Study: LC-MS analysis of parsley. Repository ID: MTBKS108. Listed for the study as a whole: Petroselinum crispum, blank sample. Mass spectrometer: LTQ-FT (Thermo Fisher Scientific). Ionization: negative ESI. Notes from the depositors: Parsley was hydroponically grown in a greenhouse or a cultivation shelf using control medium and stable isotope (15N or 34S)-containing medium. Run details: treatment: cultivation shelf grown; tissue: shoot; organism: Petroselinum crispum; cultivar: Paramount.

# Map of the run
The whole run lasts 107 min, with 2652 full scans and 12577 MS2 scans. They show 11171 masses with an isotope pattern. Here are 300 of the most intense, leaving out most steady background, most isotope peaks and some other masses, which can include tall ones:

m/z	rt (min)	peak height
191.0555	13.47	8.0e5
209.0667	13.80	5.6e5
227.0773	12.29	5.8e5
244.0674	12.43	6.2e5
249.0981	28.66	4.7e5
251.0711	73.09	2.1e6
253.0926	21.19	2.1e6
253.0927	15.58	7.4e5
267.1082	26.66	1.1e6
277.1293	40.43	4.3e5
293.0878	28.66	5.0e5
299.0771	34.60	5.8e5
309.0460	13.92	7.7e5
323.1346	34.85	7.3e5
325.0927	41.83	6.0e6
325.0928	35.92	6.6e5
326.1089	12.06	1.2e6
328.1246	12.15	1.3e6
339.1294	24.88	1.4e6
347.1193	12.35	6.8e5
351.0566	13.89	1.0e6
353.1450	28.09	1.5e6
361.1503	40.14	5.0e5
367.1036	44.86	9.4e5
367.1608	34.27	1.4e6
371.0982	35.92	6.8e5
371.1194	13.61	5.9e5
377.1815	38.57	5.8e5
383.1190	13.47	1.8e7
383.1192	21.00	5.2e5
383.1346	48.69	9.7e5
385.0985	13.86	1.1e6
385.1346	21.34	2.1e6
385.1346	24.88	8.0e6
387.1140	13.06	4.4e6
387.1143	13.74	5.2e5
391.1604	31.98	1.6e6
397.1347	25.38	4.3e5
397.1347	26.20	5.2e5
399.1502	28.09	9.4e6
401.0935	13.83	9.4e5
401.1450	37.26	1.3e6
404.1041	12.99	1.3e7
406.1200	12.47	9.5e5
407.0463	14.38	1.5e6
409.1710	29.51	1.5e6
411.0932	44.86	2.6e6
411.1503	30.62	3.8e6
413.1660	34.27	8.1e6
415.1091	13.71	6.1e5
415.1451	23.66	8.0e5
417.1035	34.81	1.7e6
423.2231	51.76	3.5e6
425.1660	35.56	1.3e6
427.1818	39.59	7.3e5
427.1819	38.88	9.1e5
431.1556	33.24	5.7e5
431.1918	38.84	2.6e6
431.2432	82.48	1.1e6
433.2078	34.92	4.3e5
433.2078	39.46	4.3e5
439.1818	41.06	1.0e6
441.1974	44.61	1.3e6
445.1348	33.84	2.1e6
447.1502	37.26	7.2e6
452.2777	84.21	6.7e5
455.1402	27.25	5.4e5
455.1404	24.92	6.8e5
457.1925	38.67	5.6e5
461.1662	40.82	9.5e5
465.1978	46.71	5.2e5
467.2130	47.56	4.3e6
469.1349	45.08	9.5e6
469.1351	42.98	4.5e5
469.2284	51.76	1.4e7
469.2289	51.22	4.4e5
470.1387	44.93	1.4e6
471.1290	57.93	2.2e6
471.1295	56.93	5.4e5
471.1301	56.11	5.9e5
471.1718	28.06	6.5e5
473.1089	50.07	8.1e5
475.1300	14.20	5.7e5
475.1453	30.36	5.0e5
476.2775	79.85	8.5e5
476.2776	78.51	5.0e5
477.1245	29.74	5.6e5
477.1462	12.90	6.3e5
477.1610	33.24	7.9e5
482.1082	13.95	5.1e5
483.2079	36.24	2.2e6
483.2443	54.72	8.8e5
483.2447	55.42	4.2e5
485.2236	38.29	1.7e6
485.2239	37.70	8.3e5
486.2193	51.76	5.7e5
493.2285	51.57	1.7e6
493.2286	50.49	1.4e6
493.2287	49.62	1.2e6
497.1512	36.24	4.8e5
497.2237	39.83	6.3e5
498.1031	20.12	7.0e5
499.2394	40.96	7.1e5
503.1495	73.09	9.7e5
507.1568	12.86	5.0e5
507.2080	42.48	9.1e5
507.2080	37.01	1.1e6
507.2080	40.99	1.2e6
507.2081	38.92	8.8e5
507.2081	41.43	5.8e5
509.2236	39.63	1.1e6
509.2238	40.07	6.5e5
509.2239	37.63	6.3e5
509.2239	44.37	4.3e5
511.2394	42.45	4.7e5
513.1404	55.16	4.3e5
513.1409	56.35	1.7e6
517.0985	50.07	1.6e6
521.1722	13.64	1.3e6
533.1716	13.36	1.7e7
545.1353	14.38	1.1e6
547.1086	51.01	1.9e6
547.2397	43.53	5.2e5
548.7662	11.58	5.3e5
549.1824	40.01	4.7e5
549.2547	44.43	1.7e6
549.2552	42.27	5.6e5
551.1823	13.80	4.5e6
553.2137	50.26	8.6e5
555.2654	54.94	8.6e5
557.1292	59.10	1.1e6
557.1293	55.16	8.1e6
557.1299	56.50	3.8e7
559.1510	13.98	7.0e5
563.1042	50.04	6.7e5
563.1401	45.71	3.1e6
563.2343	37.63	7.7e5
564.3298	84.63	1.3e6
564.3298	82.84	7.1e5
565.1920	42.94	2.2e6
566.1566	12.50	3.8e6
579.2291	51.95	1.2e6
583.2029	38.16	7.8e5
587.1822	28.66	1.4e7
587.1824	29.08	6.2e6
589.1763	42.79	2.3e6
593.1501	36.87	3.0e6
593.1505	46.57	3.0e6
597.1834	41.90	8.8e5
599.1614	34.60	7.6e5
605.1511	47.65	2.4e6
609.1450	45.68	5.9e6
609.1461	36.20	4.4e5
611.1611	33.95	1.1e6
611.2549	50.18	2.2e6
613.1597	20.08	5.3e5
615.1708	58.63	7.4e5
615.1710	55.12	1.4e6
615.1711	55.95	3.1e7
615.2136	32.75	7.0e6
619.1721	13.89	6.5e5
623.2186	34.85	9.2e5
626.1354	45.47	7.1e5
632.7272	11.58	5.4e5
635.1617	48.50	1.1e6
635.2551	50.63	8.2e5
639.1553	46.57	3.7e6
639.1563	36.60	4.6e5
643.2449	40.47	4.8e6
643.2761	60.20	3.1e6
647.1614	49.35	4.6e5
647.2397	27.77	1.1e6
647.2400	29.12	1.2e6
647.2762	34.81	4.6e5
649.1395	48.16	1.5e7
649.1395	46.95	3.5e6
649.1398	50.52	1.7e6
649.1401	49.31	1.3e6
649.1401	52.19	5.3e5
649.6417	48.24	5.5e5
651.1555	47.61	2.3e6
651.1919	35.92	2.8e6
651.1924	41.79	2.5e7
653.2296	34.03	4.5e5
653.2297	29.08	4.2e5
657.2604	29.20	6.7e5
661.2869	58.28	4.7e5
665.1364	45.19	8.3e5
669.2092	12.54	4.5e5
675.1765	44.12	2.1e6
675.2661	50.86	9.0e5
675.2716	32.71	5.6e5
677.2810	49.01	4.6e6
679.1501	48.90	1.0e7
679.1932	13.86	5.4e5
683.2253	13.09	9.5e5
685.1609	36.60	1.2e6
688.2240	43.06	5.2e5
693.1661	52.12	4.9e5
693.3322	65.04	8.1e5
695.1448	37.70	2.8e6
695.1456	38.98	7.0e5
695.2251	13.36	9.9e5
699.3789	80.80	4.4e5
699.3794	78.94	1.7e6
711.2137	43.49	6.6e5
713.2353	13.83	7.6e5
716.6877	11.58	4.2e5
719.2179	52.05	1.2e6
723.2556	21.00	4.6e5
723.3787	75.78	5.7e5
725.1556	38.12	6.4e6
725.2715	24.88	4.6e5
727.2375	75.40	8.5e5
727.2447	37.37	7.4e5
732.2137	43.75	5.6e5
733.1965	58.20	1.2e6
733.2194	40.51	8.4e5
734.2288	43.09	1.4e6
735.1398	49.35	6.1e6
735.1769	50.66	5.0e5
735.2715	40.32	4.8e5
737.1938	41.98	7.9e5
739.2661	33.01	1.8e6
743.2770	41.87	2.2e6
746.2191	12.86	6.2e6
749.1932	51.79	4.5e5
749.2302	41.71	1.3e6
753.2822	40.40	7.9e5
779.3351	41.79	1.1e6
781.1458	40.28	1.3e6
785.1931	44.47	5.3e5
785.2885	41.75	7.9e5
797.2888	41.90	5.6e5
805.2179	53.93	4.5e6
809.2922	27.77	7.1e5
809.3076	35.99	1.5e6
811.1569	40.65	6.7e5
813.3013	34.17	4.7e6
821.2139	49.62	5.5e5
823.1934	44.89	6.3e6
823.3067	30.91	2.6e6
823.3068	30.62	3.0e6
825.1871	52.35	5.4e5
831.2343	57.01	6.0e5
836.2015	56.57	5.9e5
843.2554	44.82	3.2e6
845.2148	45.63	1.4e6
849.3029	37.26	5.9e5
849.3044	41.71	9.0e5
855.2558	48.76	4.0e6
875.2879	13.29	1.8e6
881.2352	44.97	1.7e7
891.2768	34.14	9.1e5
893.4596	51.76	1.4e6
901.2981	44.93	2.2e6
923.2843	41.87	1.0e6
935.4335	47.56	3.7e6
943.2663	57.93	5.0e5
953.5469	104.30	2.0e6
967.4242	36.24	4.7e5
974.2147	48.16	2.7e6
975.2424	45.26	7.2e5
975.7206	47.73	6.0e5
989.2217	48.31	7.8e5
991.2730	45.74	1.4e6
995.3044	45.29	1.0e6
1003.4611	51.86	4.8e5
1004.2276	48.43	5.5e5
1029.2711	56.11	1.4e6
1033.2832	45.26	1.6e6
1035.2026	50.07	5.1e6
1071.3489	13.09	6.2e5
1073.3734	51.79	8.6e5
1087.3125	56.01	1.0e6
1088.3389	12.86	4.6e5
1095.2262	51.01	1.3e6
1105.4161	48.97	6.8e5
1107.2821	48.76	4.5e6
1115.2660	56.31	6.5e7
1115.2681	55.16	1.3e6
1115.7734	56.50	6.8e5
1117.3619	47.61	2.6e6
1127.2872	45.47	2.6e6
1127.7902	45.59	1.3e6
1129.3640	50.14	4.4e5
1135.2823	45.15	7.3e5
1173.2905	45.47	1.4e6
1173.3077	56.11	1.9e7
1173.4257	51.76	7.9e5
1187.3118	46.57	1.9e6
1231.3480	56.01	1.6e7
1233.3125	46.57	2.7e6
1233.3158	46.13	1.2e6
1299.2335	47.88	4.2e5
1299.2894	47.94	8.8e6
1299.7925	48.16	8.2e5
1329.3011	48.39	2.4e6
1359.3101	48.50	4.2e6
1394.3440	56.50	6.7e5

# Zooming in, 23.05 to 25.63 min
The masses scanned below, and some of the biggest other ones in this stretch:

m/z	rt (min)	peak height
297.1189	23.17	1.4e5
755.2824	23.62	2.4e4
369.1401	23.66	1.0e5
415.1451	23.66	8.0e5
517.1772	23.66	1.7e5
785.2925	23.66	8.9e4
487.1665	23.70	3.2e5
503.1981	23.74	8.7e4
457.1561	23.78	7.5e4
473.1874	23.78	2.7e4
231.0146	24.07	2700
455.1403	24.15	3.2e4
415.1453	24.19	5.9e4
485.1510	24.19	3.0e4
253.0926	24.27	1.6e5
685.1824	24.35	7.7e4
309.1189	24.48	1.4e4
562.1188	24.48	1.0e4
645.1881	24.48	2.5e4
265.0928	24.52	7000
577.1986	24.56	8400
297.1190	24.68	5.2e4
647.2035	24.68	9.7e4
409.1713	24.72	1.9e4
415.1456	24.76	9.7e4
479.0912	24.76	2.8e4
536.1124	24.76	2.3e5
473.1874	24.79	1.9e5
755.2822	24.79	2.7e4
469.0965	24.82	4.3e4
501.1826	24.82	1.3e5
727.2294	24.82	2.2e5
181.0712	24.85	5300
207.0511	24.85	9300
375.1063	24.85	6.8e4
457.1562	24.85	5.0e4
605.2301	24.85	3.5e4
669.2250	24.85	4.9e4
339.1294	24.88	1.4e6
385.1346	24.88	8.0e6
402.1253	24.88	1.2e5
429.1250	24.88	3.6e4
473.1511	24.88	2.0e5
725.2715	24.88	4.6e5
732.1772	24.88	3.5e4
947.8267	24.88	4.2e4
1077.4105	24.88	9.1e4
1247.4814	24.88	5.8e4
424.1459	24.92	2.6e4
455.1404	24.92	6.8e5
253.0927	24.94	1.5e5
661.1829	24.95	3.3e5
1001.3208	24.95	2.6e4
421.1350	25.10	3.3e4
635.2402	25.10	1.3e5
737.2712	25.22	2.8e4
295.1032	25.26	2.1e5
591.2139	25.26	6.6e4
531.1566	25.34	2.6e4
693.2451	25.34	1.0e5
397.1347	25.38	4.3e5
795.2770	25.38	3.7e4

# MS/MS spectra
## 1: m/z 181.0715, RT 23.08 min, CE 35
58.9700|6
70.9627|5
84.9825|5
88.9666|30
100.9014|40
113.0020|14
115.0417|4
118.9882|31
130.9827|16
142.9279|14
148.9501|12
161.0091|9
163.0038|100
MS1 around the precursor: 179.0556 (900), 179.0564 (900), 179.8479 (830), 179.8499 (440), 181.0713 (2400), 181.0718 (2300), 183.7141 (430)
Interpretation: Tentative composition C6H13O6-. Much of the strong signal is not assigned to this ion.

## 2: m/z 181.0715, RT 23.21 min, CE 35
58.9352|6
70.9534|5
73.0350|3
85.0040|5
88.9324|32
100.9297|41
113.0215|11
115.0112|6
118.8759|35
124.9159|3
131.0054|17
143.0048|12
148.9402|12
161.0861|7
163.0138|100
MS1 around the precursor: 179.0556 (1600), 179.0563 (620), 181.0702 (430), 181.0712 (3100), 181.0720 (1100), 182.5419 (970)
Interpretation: Tentative composition C6H13O6-. Much of the strong signal is not assigned to this ion.

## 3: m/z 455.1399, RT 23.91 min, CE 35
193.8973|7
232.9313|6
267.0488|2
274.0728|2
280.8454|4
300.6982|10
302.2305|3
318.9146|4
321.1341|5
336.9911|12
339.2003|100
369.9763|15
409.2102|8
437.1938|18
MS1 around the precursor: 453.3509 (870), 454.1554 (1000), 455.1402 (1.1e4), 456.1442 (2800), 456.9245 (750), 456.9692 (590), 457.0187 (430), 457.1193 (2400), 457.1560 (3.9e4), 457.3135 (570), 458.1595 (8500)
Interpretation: Candidate ion formulas, none certain: C23H24FN4OS2- 0.09. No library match.

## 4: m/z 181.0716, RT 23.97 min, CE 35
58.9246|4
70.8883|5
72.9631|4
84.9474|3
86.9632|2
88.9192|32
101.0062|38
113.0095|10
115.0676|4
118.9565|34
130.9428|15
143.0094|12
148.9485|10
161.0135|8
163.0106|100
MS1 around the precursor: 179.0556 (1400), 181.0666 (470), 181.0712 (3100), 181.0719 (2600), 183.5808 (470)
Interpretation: Tentative composition C6H13O6-. Much of the strong signal is not assigned to this ion.

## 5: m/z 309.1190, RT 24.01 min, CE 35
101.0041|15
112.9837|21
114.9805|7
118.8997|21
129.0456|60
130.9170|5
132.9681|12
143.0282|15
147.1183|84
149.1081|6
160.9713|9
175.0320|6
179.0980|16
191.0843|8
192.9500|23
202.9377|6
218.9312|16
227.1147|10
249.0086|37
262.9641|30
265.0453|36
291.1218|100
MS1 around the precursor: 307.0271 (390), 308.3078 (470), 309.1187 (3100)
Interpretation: Formula: undetermined. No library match.

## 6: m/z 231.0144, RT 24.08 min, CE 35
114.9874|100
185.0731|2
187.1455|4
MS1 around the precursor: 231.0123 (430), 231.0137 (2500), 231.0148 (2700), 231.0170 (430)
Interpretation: Likely inorganic or metal-containing ion. (p = 0.65) The spectrum may be mixed.

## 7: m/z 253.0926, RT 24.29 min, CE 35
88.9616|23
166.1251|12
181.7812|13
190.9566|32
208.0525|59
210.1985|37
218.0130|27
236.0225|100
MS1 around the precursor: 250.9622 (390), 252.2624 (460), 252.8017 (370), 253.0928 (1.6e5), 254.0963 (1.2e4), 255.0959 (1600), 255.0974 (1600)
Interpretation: Tentative composition C9H17O8-. Much of the strong signal is not assigned to this ion.

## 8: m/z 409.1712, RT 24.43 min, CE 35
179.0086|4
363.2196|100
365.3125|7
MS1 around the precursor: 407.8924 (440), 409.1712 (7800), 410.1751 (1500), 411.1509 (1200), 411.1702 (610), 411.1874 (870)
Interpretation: Tentative composition C17H29O11-. This scan alone may not settle the call. Much of the strong signal is not assigned to this ion.

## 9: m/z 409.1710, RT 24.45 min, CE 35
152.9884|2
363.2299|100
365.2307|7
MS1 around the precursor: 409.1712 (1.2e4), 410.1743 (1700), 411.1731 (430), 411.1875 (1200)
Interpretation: Tentative composition C17H29O11-. This scan alone may not settle the call. Much of the strong signal is not assigned to this ion.

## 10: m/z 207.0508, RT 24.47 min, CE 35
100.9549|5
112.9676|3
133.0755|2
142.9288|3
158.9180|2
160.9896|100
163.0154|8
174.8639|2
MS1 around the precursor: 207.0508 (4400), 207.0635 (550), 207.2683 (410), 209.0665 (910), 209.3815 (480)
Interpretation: Tentative composition C7H11O7-. Another ion of the same compound would help confirm this. Much of the strong signal is not assigned to this ion.

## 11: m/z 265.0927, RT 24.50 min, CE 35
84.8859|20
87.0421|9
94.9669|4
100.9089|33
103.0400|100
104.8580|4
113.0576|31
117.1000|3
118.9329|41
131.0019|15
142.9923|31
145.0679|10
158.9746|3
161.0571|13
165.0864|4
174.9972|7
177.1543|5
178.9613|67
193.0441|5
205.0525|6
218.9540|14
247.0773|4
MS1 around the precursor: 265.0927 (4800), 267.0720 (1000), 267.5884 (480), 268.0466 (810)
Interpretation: Tentative composition C10H17O8-. Much of the strong signal is not assigned to this ion.

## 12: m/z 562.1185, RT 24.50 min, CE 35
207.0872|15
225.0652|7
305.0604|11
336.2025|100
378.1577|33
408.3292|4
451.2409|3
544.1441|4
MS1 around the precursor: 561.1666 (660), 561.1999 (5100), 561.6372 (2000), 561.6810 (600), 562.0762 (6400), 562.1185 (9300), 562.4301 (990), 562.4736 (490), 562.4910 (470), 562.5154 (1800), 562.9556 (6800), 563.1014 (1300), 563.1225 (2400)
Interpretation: Candidate ion formulas, none certain: C17H30N3O14P2- 0.45. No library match. The spectrum may be mixed.

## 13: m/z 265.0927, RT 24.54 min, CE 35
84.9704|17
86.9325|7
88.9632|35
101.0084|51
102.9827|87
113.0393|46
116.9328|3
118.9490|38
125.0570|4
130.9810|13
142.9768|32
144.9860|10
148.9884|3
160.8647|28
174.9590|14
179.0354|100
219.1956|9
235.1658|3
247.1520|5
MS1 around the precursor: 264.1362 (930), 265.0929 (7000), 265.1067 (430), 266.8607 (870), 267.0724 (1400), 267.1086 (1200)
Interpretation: Tentative composition C10H17O8-. Much of the strong signal is not assigned to this ion.

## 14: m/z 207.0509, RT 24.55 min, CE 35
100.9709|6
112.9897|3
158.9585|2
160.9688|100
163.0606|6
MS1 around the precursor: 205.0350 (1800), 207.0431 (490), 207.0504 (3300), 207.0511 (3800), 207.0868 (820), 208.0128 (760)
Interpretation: Tentative composition C7H11O7-. Another ion of the same compound would help confirm this. Much of the strong signal is not assigned to this ion. The spectrum may be mixed.

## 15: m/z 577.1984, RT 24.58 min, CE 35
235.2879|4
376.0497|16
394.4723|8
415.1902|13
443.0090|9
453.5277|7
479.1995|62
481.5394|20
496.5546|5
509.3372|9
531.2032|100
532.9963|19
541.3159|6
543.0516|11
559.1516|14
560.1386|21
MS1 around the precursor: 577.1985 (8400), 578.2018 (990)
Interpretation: Candidate ion formulas, none certain: C34H29N2O7- 0.27. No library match.

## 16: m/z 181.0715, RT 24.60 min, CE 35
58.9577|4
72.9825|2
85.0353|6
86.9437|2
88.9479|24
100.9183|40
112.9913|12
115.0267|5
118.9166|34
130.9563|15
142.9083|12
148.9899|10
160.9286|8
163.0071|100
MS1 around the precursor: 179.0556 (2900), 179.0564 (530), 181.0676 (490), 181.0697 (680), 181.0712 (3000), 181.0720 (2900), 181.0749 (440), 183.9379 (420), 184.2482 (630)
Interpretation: Tentative composition C6H13O6-. Much of the strong signal is not assigned to this ion. The spectrum may be mixed.

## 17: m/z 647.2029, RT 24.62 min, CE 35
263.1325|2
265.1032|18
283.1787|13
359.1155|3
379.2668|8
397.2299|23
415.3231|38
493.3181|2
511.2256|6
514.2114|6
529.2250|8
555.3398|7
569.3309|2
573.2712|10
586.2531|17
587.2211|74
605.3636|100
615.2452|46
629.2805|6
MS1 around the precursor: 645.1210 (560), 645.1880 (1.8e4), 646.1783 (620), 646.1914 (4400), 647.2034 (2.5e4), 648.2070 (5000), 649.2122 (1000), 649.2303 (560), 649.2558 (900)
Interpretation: Tentative composition C24H39O20-. This scan alone may not settle the call. Much of the strong signal is not assigned to this ion.

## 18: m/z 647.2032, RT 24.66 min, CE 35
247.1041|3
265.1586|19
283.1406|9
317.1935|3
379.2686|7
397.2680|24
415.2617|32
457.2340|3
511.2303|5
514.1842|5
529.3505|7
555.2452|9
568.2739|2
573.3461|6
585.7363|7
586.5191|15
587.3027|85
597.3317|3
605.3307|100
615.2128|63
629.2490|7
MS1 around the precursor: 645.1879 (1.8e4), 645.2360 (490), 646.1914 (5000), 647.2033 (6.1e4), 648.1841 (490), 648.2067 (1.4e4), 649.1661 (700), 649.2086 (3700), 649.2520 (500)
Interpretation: Tentative composition C24H39O20-. This scan alone may not settle the call. Much of the strong signal is not assigned to this ion.

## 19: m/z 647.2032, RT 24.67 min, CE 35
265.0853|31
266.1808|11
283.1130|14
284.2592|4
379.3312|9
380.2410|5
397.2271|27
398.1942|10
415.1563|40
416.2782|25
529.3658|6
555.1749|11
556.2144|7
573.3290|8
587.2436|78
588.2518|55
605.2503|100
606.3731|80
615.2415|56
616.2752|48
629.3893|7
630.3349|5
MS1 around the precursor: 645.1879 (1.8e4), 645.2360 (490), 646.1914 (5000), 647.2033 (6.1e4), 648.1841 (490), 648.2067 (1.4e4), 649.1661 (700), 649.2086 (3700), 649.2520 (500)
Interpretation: Tentative composition C24H39O20-. This scan alone may not settle the call. Much of the strong signal is not assigned to this ion.

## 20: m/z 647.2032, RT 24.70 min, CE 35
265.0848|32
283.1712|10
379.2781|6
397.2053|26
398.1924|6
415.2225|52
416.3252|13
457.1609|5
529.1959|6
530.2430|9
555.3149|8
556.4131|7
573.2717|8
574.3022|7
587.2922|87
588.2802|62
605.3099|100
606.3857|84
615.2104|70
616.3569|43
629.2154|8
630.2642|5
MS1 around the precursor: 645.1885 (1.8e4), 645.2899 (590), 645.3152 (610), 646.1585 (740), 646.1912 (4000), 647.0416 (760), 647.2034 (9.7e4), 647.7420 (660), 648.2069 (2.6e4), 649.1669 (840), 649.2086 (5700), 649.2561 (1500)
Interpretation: Tentative composition C24H39O20-. This scan alone may not settle the call. Much of the strong signal is not assigned to this ion.

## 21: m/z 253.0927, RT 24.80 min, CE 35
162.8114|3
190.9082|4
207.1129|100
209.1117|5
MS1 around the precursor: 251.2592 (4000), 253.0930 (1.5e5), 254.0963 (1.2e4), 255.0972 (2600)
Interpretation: Tentative composition C9H17O8-. Much of the strong signal is not assigned to this ion.

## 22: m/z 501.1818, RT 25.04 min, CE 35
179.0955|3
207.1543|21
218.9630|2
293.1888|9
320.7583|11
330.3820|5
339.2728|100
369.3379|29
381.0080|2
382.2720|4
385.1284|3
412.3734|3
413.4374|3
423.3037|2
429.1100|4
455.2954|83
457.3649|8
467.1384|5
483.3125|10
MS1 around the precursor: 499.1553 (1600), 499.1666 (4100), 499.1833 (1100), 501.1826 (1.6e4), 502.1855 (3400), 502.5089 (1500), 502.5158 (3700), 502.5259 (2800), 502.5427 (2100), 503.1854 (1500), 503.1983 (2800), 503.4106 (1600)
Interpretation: Tentative composition C19H33O15-. Another ion of the same compound would help confirm this. Much of the strong signal is not assigned to this ion.

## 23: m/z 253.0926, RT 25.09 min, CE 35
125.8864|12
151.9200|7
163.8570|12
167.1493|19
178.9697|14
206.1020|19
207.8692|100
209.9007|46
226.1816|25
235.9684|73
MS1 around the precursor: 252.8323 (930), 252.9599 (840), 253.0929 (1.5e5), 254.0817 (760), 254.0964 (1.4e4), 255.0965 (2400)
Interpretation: Tentative composition C9H17O8-. Much of the strong signal is not assigned to this ion.

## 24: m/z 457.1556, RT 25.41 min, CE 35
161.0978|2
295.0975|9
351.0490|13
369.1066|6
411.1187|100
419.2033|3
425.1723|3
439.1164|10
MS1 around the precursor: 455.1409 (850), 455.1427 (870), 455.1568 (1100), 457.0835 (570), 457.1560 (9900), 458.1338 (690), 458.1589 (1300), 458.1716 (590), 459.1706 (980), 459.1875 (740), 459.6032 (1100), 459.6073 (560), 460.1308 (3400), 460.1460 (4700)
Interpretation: Formula: undetermined. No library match.

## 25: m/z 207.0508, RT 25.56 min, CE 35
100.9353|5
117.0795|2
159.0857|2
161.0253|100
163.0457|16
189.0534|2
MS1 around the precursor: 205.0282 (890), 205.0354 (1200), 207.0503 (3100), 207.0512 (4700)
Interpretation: Tentative composition C7H11O7-. This scan alone may not settle the call. Much of the strong signal is not assigned to this ion.

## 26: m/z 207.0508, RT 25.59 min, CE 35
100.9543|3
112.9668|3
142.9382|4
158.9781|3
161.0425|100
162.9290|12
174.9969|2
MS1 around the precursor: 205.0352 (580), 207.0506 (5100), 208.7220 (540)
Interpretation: Tentative composition C7H11O7-.

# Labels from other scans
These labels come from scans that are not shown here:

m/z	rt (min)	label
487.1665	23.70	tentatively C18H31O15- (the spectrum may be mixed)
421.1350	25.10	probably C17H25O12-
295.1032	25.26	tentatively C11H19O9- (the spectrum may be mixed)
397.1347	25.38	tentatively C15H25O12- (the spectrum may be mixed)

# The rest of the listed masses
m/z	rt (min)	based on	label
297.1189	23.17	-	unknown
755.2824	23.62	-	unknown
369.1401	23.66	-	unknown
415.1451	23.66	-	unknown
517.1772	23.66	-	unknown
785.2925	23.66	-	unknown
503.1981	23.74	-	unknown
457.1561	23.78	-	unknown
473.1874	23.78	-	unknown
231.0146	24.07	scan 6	probably an inorganic or metal-containing ion
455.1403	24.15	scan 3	unknown
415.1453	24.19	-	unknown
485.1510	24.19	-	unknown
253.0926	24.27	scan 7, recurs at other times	tentatively C9H17O8- (the spectrum may be mixed) (perhaps background, or a peak's tail)
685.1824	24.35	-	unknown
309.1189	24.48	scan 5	unknown
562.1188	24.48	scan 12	unknown
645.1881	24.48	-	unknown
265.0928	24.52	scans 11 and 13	tentatively C10H17O8- (the spectrum may be mixed)
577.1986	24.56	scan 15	unknown
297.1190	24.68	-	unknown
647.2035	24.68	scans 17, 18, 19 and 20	tentatively C24H39O20- (the spectrum may be mixed)
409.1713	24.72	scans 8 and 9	tentatively C17H29O11- (the spectrum may be mixed)
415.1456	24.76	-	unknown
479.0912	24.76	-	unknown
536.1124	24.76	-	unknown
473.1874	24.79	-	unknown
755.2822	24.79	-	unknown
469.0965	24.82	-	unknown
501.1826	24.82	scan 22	tentatively C19H33O15- (the spectrum may be mixed)
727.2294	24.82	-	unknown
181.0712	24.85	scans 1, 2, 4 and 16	tentatively C6H13O6- (the spectrum may be mixed)
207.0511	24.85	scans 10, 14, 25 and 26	tentatively C7H11O7- (the spectrum may be mixed)
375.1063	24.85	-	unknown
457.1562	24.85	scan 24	unknown
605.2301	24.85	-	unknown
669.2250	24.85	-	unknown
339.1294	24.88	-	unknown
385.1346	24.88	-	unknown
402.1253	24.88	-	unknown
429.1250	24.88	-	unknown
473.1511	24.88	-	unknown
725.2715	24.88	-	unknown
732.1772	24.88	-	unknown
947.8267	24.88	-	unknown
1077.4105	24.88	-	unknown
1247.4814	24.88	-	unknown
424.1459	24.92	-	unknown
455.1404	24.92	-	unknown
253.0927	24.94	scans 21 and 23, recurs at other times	tentatively C9H17O8- (the spectrum may be mixed) (perhaps background, or a peak's tail)
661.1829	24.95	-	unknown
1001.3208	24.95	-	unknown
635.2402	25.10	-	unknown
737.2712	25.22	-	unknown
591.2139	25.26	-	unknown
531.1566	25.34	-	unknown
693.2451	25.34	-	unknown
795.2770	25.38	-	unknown